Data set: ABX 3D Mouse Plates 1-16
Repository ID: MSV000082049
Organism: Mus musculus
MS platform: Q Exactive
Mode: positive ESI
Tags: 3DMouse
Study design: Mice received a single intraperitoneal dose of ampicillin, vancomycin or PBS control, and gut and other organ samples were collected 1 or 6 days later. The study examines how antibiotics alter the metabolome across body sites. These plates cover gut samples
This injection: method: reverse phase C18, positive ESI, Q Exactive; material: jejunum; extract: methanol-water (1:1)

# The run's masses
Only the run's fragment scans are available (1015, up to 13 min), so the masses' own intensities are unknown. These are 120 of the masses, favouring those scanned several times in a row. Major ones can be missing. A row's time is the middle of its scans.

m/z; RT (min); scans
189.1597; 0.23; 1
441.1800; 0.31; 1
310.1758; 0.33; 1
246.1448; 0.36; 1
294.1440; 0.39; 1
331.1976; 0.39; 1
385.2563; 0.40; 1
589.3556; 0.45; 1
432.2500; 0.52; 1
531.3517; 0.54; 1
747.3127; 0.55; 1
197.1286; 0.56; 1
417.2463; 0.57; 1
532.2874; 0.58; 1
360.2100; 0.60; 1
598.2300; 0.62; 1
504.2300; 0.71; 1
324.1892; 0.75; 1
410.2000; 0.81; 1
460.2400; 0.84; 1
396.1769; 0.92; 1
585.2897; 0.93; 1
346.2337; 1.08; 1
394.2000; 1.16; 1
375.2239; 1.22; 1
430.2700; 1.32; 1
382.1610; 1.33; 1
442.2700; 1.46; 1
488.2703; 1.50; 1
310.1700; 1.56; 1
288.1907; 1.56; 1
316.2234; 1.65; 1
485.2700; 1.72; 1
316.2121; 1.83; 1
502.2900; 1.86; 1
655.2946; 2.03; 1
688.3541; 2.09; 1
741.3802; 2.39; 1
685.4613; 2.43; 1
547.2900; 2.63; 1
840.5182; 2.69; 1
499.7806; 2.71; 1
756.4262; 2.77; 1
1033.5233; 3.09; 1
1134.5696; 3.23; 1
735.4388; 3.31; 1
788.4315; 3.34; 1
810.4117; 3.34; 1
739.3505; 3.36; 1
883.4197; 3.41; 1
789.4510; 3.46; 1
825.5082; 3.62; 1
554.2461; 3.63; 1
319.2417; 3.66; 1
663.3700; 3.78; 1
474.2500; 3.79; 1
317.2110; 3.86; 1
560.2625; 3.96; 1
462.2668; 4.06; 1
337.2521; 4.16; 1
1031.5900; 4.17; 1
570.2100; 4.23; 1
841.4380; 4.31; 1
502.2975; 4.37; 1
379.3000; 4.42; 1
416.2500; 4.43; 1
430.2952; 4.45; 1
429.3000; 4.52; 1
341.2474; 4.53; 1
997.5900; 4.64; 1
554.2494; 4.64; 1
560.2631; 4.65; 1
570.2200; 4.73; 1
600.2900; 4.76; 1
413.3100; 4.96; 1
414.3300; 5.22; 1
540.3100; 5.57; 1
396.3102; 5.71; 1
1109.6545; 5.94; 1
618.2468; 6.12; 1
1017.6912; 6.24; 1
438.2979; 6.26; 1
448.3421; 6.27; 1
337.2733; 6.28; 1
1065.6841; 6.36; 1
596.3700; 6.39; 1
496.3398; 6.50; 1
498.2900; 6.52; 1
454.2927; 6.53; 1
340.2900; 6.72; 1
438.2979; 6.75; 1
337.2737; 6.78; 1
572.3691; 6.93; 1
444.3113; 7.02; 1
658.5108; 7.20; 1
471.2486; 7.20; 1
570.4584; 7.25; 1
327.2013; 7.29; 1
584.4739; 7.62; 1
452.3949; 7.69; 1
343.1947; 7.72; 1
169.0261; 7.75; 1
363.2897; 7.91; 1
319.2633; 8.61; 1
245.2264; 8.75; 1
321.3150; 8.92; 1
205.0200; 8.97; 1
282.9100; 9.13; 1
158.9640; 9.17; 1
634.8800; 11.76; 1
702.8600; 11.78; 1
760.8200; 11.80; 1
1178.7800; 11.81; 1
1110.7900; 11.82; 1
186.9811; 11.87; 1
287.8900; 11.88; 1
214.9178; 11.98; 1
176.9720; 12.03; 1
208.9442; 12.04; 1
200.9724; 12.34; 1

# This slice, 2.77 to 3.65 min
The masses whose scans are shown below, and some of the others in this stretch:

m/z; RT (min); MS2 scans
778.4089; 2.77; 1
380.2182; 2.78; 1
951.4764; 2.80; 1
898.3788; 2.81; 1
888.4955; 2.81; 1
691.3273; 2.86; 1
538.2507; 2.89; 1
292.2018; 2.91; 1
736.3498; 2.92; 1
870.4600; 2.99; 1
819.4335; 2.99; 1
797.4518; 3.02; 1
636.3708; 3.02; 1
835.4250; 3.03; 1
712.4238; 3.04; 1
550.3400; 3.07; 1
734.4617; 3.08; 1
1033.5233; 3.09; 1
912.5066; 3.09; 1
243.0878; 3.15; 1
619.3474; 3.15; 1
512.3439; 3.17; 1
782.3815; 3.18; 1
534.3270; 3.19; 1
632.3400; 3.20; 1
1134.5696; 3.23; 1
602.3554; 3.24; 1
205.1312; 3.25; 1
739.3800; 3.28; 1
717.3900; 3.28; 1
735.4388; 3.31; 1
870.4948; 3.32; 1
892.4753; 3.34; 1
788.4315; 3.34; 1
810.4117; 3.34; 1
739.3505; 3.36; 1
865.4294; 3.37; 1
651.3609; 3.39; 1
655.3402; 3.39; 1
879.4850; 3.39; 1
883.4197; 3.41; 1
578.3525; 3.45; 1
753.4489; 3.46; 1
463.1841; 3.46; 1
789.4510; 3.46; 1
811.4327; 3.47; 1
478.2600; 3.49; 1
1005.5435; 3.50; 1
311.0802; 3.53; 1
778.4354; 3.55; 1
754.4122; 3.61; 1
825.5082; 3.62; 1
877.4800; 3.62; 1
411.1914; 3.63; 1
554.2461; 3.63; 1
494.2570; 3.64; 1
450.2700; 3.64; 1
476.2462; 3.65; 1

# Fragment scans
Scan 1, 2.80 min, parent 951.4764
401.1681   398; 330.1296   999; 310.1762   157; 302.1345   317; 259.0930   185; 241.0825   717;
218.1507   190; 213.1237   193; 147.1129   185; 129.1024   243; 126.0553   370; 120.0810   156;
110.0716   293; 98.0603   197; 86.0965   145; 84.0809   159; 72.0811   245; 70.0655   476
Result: Low-mass fragments fit 147.1129 C6H15N2O2+, 126.0553 C6H8NO2+, 120.0810 C8H10N+, 110.0716 C5H8N3+, 98.0603 C5H8NO+, 86.0965 C5H12N+, 84.0809 C5H10N+, 72.0811 C4H10N+, 70.0655 C4H8N+. No formula scored well. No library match.

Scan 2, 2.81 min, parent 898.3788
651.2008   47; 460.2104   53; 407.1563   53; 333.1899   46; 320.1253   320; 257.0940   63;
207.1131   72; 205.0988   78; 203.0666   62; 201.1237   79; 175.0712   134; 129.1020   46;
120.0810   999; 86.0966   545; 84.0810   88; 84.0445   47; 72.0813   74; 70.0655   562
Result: Low-mass fragments fit 120.0810 C8H10N+, 86.0966 C5H12N+, 84.0810 C5H10N+, 72.0813 C4H10N+, 70.0655 C4H8N+. No formula scored well. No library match.

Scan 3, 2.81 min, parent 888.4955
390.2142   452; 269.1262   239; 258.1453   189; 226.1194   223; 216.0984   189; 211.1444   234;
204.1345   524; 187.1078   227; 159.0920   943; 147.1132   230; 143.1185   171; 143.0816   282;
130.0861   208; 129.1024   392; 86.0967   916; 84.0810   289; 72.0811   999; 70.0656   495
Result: Ion formula probably C41H66N11O11+. Confidence 0.65.
Annotated peaks: 70.0656 C4H8N+; 72.0811 C4H10N+; 84.0810 C5H10N+; 86.0967 C5H12N+; 130.0861 C6H12NO2+; 143.0816 C6H11N2O2+; 143.1185 C7H15N2O+; 147.1132 C6H15N2O2+; 159.0920 C10H11N2+; 187.1078 C8H15N2O3+; 204.1345 C8H18N3O3+; 211.1444 C11H19N2O2+; 216.0984 C8H14N3O4+; 226.1194 C10H16N3O3+; 258.1453 C11H20N3O4+; 269.1262 C12H13N8+

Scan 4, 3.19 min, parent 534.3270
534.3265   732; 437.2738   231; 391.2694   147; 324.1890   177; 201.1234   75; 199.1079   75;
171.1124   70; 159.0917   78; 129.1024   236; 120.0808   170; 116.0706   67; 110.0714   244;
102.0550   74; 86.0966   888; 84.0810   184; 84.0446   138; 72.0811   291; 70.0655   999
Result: Ion C25H45N5NaO6+, likely [M+Na]+ of C25H45N5O6; structure open. This ion alone may not settle the call. Confidence 0.81.
Annotated peaks: 70.0655 C4H8N+; 72.0811 C4H10N+; 84.0446 C4H6NO+; 84.0810 C5H10N+; 86.0966 C5H12N+; 102.0550 C4H8NO2+; 110.0714 C5H8N3+; 116.0706 C5H10NO2+; 120.0808 C8H10N+; 159.0917 C10H11N2+; 171.1124 C8H15N2O2+; 199.1079 C9H15N2O3+; 201.1234 C9H17N2O3+; 437.2738 C20H38N4NaO5+ (C5H7NO lost); 534.3265 C25H45N5NaO6+ precursor

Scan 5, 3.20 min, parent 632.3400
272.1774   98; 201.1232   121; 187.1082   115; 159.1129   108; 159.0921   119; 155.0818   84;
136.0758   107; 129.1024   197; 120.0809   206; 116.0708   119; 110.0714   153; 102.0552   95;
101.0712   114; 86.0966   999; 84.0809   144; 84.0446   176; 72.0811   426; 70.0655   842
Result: Ion formula probably C30H46N7O8+. This scan alone may not settle the call. Confidence 0.78.
Annotated peaks: 70.0655 C4H8N+; 72.0811 C4H10N+; 84.0446 C4H6NO+; 84.0809 C5H10N+; 86.0966 C5H12N+; 101.0712 C4H9N2O+; 102.0552 C4H8NO2+; 110.0714 C5H8N3+; 116.0708 C5H10NO2+; 120.0809 C8H10N+; 136.0758 C8H10NO+; 155.0818 C7H11N2O2+; 159.0921 C10H11N2+; 159.1129 C7H15N2O2+; 187.1082 C8H15N2O3+; 201.1232 C9H17N2O3+

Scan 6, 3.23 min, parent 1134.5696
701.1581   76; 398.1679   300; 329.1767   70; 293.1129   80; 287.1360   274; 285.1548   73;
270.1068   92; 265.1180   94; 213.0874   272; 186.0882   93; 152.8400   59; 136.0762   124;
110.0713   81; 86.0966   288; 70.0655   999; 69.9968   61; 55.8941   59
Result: Low-mass fragments fit 136.0762 C8H10NO+, 110.0713 C5H8N3+, 86.0966 C5H12N+, 70.0655 C4H8N+. No formula scored well. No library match.

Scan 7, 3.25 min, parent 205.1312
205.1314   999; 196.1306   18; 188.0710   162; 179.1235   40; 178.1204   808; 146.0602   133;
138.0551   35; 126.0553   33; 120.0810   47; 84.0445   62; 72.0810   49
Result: Ion formula probably C10H18N2NaO+. Confidence 0.73.
Annotated peaks: 72.0810 C4H10N+ (C6H8NNaO lost); 84.0445 C4H6NO+ (C6H12NNa lost); 120.0810 C8H10N+; 178.1204 C9H17NNaO+ (HCN lost); 205.1314 C10H18N2NaO+ precursor

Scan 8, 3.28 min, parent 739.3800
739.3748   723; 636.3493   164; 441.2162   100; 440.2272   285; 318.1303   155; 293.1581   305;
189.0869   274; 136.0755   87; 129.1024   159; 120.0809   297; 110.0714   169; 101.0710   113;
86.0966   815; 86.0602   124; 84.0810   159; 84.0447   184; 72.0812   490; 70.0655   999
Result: Low-mass fragments fit 136.0755 C8H10NO+, 120.0809 C8H10N+, 110.0714 C5H8N3+, 101.0710 C4H9N2O+, 86.0966 C5H12N+, 86.0602 C4H8NO+, 84.0810 C5H10N+, 84.0447 C4H6NO+, 72.0812 C4H10N+, 70.0655 C4H8N+. No formula scored well. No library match.

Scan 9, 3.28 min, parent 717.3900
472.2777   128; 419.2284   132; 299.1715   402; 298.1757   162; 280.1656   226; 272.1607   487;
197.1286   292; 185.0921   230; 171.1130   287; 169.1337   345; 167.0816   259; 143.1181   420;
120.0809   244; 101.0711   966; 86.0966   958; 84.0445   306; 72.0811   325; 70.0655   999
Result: Ion C34H53N8O9+, likely [M+H]+ of C34H52N8O9; structure open. Confidence 0.74.
Annotated peaks: 70.0655 C4H8N+; 72.0811 C4H10N+; 84.0445 C4H6NO+; 86.0966 C5H12N+; 101.0711 C4H9N2O+; 120.0809 C8H10N+; 143.1181 C7H15N2O+; 167.0816 C8H11N2O2+; 169.1337 C9H17N2O+; 171.1130 C8H15N2O2+; 185.0921 C8H13N2O3+; 197.1286 C10H17N2O2+; 272.1607 C12H22N3O4+; 280.1656 C14H22N3O3+; 298.1757 C14H24N3O4+; 472.2777 C21H38N5O7+

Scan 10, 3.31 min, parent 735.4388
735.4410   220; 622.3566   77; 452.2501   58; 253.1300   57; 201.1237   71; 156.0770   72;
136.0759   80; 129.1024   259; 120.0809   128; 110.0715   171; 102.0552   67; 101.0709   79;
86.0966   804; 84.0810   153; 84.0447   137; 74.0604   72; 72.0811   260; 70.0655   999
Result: Ion formula probably C35H59N8O9+. This ion alone may not settle the call. Confidence 0.60.
Annotated peaks: 70.0655 C4H8N+; 72.0811 C4H10N+; 74.0604 C3H8NO+; 84.0447 C4H6NO+; 84.0810 C5H10N+; 86.0966 C5H12N+; 101.0709 C4H9N2O+; 102.0552 C4H8NO2+; 110.0715 C5H8N3+; 120.0809 C8H10N+; 136.0759 C8H10NO+; 156.0770 C6H10N3O2+; 201.1237 C9H17N2O3+; 253.1300 C11H17N4O3+; 452.2501 C21H34N5O6+; 622.3566 C29H48N7O8+ (C6H11NO lost); 735.4410 C35H59N8O9+ precursor

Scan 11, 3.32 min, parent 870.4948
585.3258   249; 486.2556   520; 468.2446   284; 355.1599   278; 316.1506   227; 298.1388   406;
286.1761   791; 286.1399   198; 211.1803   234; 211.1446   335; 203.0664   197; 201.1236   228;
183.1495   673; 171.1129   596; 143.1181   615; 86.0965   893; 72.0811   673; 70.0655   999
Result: Ion formula probably C39H68N9O13+. This ion alone may not settle the call. Confidence 0.56.
Annotated peaks: 70.0655 C4H8N+; 72.0811 C4H10N+; 86.0965 C5H12N+; 143.1181 C7H15N2O+; 171.1129 C8H15N2O2+; 183.1495 C10H19N2O+; 201.1236 C9H17N2O3+; 203.0664 C7H11N2O5+; 211.1446 C11H19N2O2+; 211.1803 C12H23N2O+; 286.1399 C12H20N3O5+; 286.1761 C13H24N3O4+; 298.1388 C11H18N6O4+•; 316.1506 C13H22N3O6+; 355.1599 C14H27O10+

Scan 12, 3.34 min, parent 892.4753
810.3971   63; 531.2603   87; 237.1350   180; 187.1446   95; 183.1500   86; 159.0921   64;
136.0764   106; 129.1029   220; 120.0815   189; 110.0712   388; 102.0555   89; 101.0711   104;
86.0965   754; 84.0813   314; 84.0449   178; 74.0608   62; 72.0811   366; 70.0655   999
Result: Low-mass fragments fit 159.0921 C10H11N2+, 136.0764 C8H10NO+, 120.0815 C8H10N+, 110.0712 C5H8N3+, 102.0555 C4H8NO2+, 101.0711 C4H9N2O+, 86.0965 C5H12N+, 84.0813 C5H10N+, 84.0449 C4H6NO+, 74.0608 C3H8NO+, 72.0811 C4H10N+, 70.0655 C4H8N+. No formula scored well. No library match.

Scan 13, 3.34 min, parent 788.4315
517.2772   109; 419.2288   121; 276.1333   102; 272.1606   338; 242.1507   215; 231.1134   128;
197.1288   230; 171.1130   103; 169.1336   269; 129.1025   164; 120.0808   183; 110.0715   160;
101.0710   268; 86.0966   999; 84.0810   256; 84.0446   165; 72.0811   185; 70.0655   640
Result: Ion C37H58N9O10+, likely [M+H]+ of C37H57N9O10; structure open. Confidence 0.80. Class: Polypeptides.
Annotated peaks: 70.0655 C4H8N+; 72.0811 C4H10N+; 84.0446 C4H6NO+; 84.0810 C5H10N+; 86.0966 C5H12N+; 101.0710 C4H9N2O+; 110.0715 C5H8N3+; 120.0808 C8H10N+; 169.1336 C9H17N2O+; 171.1130 C8H15N2O2+; 197.1288 C10H17N2O2+; 231.1134 C13H15N2O2+; 242.1507 C11H20N3O3+; 272.1606 C12H22N3O4+; 276.1333 C12H16N6O2+•

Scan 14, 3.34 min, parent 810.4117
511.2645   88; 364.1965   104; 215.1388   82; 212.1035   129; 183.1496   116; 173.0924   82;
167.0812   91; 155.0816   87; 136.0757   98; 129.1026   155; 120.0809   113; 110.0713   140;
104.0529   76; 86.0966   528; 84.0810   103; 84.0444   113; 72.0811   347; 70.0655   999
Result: Comes out with scan 13, and the two masses fit one molecule, C37H57N9O10, as [M+H]+ there and [M+Na]+ here. The ion is then C37H57N9NaO10+.
Annotated peaks: 70.0655 C4H8N+; 72.0811 C4H10N+; 84.0444 C4H6NO+; 84.0810 C5H10N+; 86.0966 C5H12N+; 110.0713 C5H8N3+; 120.0809 C8H10N+; 136.0757 C8H10NO+; 155.0816 C7H11N2O2+; 167.0812 C8H11N2O2+; 173.0924 C7H13N2O3+; 183.1496 C10H19N2O+; 212.1035 C9H14N3O3+; 215.1388 C10H19N2O3+

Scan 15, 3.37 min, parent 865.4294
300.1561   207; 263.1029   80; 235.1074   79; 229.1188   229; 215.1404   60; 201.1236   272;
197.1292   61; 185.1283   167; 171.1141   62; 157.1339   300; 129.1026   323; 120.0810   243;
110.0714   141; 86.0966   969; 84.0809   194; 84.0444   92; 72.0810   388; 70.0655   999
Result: Ion formula probably C39H61N8O14+. Confidence 0.55.
Annotated peaks: 70.0655 C4H8N+; 72.0810 C4H10N+; 84.0444 C4H6NO+; 84.0809 C5H10N+; 86.0966 C5H12N+; 110.0714 C5H8N3+; 120.0810 C8H10N+; 157.1339 C8H17N2O+; 185.1283 C9H17N2O2+; 197.1292 C10H17N2O2+; 201.1236 C9H17N2O3+; 229.1188 C10H17N2O4+; 235.1074 C12H15N2O3+; 263.1029 C13H15N2O4+

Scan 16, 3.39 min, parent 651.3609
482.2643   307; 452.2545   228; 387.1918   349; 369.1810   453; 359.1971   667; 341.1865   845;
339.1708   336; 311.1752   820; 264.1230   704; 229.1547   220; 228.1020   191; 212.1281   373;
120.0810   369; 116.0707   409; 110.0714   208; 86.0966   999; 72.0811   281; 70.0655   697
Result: Ion formula probably C32H51N4O10+. Confidence 0.64.
Annotated peaks: 70.0655 C4H8N+; 72.0811 C4H10N+; 86.0966 C5H12N+; 110.0714 C5H8N3+; 116.0707 C5H10NO2+; 120.0810 C8H10N+; 212.1281 C11H18NO3+; 228.1020 C14H14NO2+; 229.1547 C11H21N2O3+; 264.1230 C14H18NO4+; 311.1752 C19H23N2O2+; 339.1708 C20H23N2O3+; 341.1865 C20H25N2O3+; 359.1971 C20H27N2O4+; 369.1810 C21H25N2O4+; 387.1918 C21H27N2O5+; 452.2545 C28H36O5+•; 482.2643 C24H38N2O8+•

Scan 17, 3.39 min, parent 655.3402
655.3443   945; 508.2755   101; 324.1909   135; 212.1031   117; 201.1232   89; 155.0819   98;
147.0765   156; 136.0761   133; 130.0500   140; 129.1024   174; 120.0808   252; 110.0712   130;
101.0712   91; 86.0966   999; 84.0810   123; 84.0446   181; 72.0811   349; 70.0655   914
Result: Ion C31H48N6NaO8+, likely [M+Na]+ of C31H48N6O8; structure open. This ion alone may not settle the call. Confidence 0.74.
Annotated peaks: 70.0655 C4H8N+; 72.0811 C4H10N+; 84.0446 C4H6NO+; 84.0810 C5H10N+; 86.0966 C5H12N+; 101.0712 C4H9N2O+; 110.0712 C5H8N3+; 120.0808 C8H10N+; 130.0500 C5H8NO3+; 136.0761 C8H10NO+; 147.0765 C5H11N2O3+; 155.0819 C7H11N2O2+; 201.1232 C9H17N2O3+; 212.1031 C9H14N3O3+; 655.3443 C31H48N6NaO8+ precursor

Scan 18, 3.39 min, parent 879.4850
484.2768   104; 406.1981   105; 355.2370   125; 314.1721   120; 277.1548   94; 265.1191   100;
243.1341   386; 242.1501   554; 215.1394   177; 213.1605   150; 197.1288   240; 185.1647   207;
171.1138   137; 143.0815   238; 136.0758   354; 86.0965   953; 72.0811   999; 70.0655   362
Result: Ion formula probably C41H67N8O13+. Confidence 0.59.
Annotated peaks: 70.0655 C4H8N+; 72.0811 C4H10N+; 86.0965 C5H12N+; 136.0758 C8H10NO+; 143.0815 C6H11N2O2+; 171.1138 C8H15N2O2+; 185.1647 C10H21N2O+; 197.1288 C10H17N2O2+; 213.1605 C11H21N2O2+; 215.1394 C10H19N2O3+; 242.1501 C11H20N3O3+; 243.1341 C11H19N2O4+; 277.1548 C15H21N2O3+

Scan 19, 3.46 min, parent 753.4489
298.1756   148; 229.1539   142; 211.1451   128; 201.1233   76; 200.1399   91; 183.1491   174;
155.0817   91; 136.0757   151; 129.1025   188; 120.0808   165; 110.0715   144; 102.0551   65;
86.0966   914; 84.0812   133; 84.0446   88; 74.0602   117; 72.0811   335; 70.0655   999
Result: Ion C35H61N8O10+, likely [M+H]+ of C35H60N8O10; structure open. Confidence 0.79.
Annotated peaks: 70.0655 C4H8N+; 72.0811 C4H10N+; 74.0602 C3H8NO+; 84.0446 C4H6NO+; 84.0812 C5H10N+; 86.0966 C5H12N+; 102.0551 C4H8NO2+; 110.0715 C5H8N3+; 120.0808 C8H10N+; 136.0757 C8H10NO+; 155.0817 C7H11N2O2+; 183.1491 C10H19N2O+; 200.1399 C9H18N3O2+; 201.1233 C9H17N2O3+; 211.1451 C11H19N2O2+; 298.1756 C14H24N3O4+

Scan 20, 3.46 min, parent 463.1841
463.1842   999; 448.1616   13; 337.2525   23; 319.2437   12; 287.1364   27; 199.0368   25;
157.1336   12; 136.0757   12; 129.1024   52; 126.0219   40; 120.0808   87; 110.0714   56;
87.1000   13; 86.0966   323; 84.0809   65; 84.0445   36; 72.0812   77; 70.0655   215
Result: Tentatively Diferuloyl putrescine, COc1cc(C=CC(=O)NCCCCNC(=O)C=Cc2ccc(O)c(OC)c2)ccc1O (C24H28N2O6, [M+Na]+). Confidence 0.66. Class: Cinnamic acids and derivatives.
Candidates for C24H28N2O6 [M+Na]+, with the chance of each: Diferuloyl putrescine, COc1cc(C=CC(=O)NCCCCNC(=O)C=Cc2ccc(O)c(OC)c2)ccc1O (0.66); COc1ccc(C=CC(=O)NCCCCNC(=O)C=Cc2ccc(OC)c(O)c2)cc1O (0.05); other (0.29)
Annotated peaks: 70.0655 C4H8N+; 72.0812 C4H10N+; 84.0445 C4H6NO+; 84.0809 C5H10N+; 86.0966 C5H12N+; 120.0808 C8H10N+; 199.0368 C10H8NaO3+; 287.1364 C14H20N2NaO3+ (C10H8O3 lost); 463.1842 C24H28N2NaO6+ precursor

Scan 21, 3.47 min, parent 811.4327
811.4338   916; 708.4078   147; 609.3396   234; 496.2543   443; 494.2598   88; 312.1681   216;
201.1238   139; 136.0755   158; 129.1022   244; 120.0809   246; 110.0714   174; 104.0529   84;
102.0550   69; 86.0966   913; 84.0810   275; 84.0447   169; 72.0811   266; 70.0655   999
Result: Ion C38H60N8NaO10+, likely [M+Na]+ of C38H60N8O10; structure open. Confidence 0.90. Class: Polypeptides. This ion alone may not settle the call.
Annotated peaks: 70.0655 C4H8N+; 72.0811 C4H10N+; 84.0447 C4H6NO+; 84.0810 C5H10N+; 86.0966 C5H12N+; 102.0550 C4H8NO2+; 110.0714 C5H8N3+; 120.0809 C8H10N+; 136.0755 C8H10NO+; 201.1238 C9H17N2O3+; 811.4338 C38H60N8NaO10+ precursor

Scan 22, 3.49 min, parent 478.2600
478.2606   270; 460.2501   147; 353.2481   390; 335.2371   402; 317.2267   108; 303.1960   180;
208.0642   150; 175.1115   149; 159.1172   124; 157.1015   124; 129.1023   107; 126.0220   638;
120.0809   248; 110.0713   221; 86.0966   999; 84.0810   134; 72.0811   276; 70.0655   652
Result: Ion formula probably C26H40NO5S+. Confidence 0.86. Class: Steroids and steroid derivatives.
Annotated peaks: 70.0655 C4H8N+; 72.0811 C4H10N+; 84.0810 C5H10N+; 86.0966 C5H12N+; 120.0809 C8H10N+; 126.0220 C2H8NO3S+; 157.1015 C12H13+; 159.1172 C12H15+; 175.1115 C12H15O+; 208.0642 C7H14NO4S+; 303.1960 C19H27O3+ (C7H13NO2S lost); 317.2267 C24H29+; 335.2371 C24H31O+; 353.2481 C24H33O2+ (C2H7NO3S lost); 478.2606 C26H40NO5S+ precursor

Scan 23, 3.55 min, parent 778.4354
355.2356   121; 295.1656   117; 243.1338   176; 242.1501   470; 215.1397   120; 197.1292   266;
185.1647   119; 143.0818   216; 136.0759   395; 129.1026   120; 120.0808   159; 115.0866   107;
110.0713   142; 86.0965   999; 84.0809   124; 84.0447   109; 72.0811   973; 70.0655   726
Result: Ion formula probably C37H60N7O11+. Confidence 0.60.
Annotated peaks: 70.0655 C4H8N+; 72.0811 C4H10N+; 84.0447 C4H6NO+; 84.0809 C5H10N+; 86.0965 C5H12N+; 110.0713 C5H8N3+; 115.0866 C5H11N2O+; 120.0808 C8H10N+; 136.0759 C8H10NO+; 143.0818 C6H11N2O2+; 185.1647 C10H21N2O+; 197.1292 C10H17N2O2+; 215.1397 C10H19N2O3+; 242.1501 C11H20N3O3+; 243.1338 C11H19N2O4+; 295.1656 C15H23N2O4+

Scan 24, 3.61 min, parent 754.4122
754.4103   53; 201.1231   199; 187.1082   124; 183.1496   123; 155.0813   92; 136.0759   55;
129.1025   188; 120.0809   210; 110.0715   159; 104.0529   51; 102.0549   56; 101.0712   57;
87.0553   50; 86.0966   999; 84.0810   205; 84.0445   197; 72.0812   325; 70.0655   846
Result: Ion C36H57N7NaO9+, likely [M+Na]+ of C36H57N7O9; structure open. This ion alone may not settle the call. Confidence 0.83.
Annotated peaks: 70.0655 C4H8N+; 72.0812 C4H10N+; 84.0445 C4H6NO+; 84.0810 C5H10N+; 86.0966 C5H12N+; 87.0553 C3H7N2O+; 101.0712 C4H9N2O+; 102.0549 C4H8NO2+; 110.0715 C5H8N3+; 120.0809 C8H10N+; 136.0759 C8H10NO+; 155.0813 C7H11N2O2+; 183.1496 C10H19N2O+; 187.1082 C8H15N2O3+; 201.1231 C9H17N2O3+; 754.4103 C36H57N7NaO9+ precursor

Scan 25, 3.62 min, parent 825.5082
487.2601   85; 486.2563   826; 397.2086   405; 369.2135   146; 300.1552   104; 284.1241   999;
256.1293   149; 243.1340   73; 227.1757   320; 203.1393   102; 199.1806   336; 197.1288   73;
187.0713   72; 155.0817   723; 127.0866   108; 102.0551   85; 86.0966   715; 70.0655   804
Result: Ion formula probably C39H69N8O11+. Confidence 0.77.
Annotated peaks: 70.0655 C4H8N+; 86.0966 C5H12N+; 102.0551 C4H8NO2+; 127.0866 C6H11N2O+; 155.0817 C7H11N2O2+; 187.0713 C7H11N2O4+; 197.1288 C10H17N2O2+; 199.1806 C11H23N2O+; 203.1393 C9H19N2O3+; 227.1757 C12H23N2O2+; 243.1340 C11H19N2O4+; 256.1293 C11H18N3O4+; 284.1241 C12H18N3O5+; 300.1552 C13H22N3O5+; 486.2563 C21H36N5O8+

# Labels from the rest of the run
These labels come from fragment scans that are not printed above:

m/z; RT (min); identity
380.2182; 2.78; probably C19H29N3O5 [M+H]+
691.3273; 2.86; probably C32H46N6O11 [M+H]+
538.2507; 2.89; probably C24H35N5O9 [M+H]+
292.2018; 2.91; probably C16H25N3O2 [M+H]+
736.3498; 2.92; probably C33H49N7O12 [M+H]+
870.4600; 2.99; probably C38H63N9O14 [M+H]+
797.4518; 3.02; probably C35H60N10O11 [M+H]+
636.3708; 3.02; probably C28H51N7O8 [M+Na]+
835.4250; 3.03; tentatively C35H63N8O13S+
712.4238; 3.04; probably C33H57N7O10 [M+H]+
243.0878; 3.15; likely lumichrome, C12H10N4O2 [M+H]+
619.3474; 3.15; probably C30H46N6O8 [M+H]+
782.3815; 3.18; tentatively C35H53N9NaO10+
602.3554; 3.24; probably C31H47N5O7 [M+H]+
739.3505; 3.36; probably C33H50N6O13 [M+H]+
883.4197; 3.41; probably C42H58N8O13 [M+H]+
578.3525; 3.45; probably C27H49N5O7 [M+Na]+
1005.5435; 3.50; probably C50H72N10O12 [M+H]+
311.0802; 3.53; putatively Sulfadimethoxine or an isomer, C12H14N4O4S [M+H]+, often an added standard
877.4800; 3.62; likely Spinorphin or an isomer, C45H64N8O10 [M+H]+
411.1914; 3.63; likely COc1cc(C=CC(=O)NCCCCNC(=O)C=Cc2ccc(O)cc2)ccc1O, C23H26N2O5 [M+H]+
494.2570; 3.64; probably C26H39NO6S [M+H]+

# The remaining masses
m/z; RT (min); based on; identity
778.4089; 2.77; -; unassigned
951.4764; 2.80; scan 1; unassigned
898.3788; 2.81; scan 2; unassigned
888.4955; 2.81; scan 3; tentatively C41H66N11O11+
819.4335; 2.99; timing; probably [M+Na]+ of the molecule that gives 797.4518 (C35H60N10O11)
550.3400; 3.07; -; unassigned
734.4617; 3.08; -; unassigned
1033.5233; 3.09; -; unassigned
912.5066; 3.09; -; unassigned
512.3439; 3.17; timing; probably [M+H]+ of the molecule that gives 534.3270 (C25H45N5O6)
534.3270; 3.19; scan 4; probably C25H45N5O6 [M+Na]+
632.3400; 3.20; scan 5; tentatively C30H46N7O8+
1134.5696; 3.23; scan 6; unassigned
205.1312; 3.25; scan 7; tentatively C10H18N2NaO+
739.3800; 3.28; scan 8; unassigned
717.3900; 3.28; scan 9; probably C34H52N8O9 [M+H]+
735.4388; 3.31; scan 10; tentatively C35H59N8O9+
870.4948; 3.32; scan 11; tentatively C39H68N9O13+
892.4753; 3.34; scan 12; unassigned
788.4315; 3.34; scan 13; probably C37H57N9O10 [M+H]+
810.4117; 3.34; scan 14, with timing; probably [M+Na]+ of the molecule that gives 788.4315 (C37H57N9O10)
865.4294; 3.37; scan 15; tentatively C39H61N8O14+
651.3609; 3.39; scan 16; tentatively C32H51N4O10+
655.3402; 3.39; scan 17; probably C31H48N6O8 [M+Na]+
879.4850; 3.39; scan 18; tentatively C41H67N8O13+
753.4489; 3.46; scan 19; probably C35H60N8O10 [M+H]+
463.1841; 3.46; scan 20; tentatively Diferuloyl putrescine, C24H28N2O6 [M+Na]+
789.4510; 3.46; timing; probably [M+H]+ of the molecule that gives 811.4327 (C38H60N8O10)
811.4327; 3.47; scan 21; probably C38H60N8O10 [M+Na]+
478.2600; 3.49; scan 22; tentatively C26H40NO5S+
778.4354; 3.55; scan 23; tentatively C37H60N7O11+
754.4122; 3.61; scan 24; probably C36H57N7O9 [M+Na]+
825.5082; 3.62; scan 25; tentatively C39H69N8O11+
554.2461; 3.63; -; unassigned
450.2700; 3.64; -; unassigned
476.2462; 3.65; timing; probably [M+H-H2O]+ of the molecule that gives 494.2570 (C26H39NO6S)

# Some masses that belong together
- At 3.02 min, 2 masses probably come from one molecule, C35H60N10O11: 797.4518 [M+H]+ and 819.4335 [M+Na]+.
- At 3.19 min, 2 masses probably come from one molecule, C25H45N5O6: 534.3270 [M+Na]+ and 512.3439 [M+H]+.
- At 3.34 min, 2 masses probably come from one molecule, C37H57N9O10: 788.4315 [M+H]+ and 810.4117 [M+Na]+.
- At 3.47 min, 2 masses probably come from one molecule, C38H60N8O10: 811.4327 [M+Na]+ and 789.4510 [M+H]+.
- At 3.64 min, 2 masses probably come from one molecule, C26H39NO6S: 494.2570 [M+H]+ and 476.2462 [M+H-H2O]+.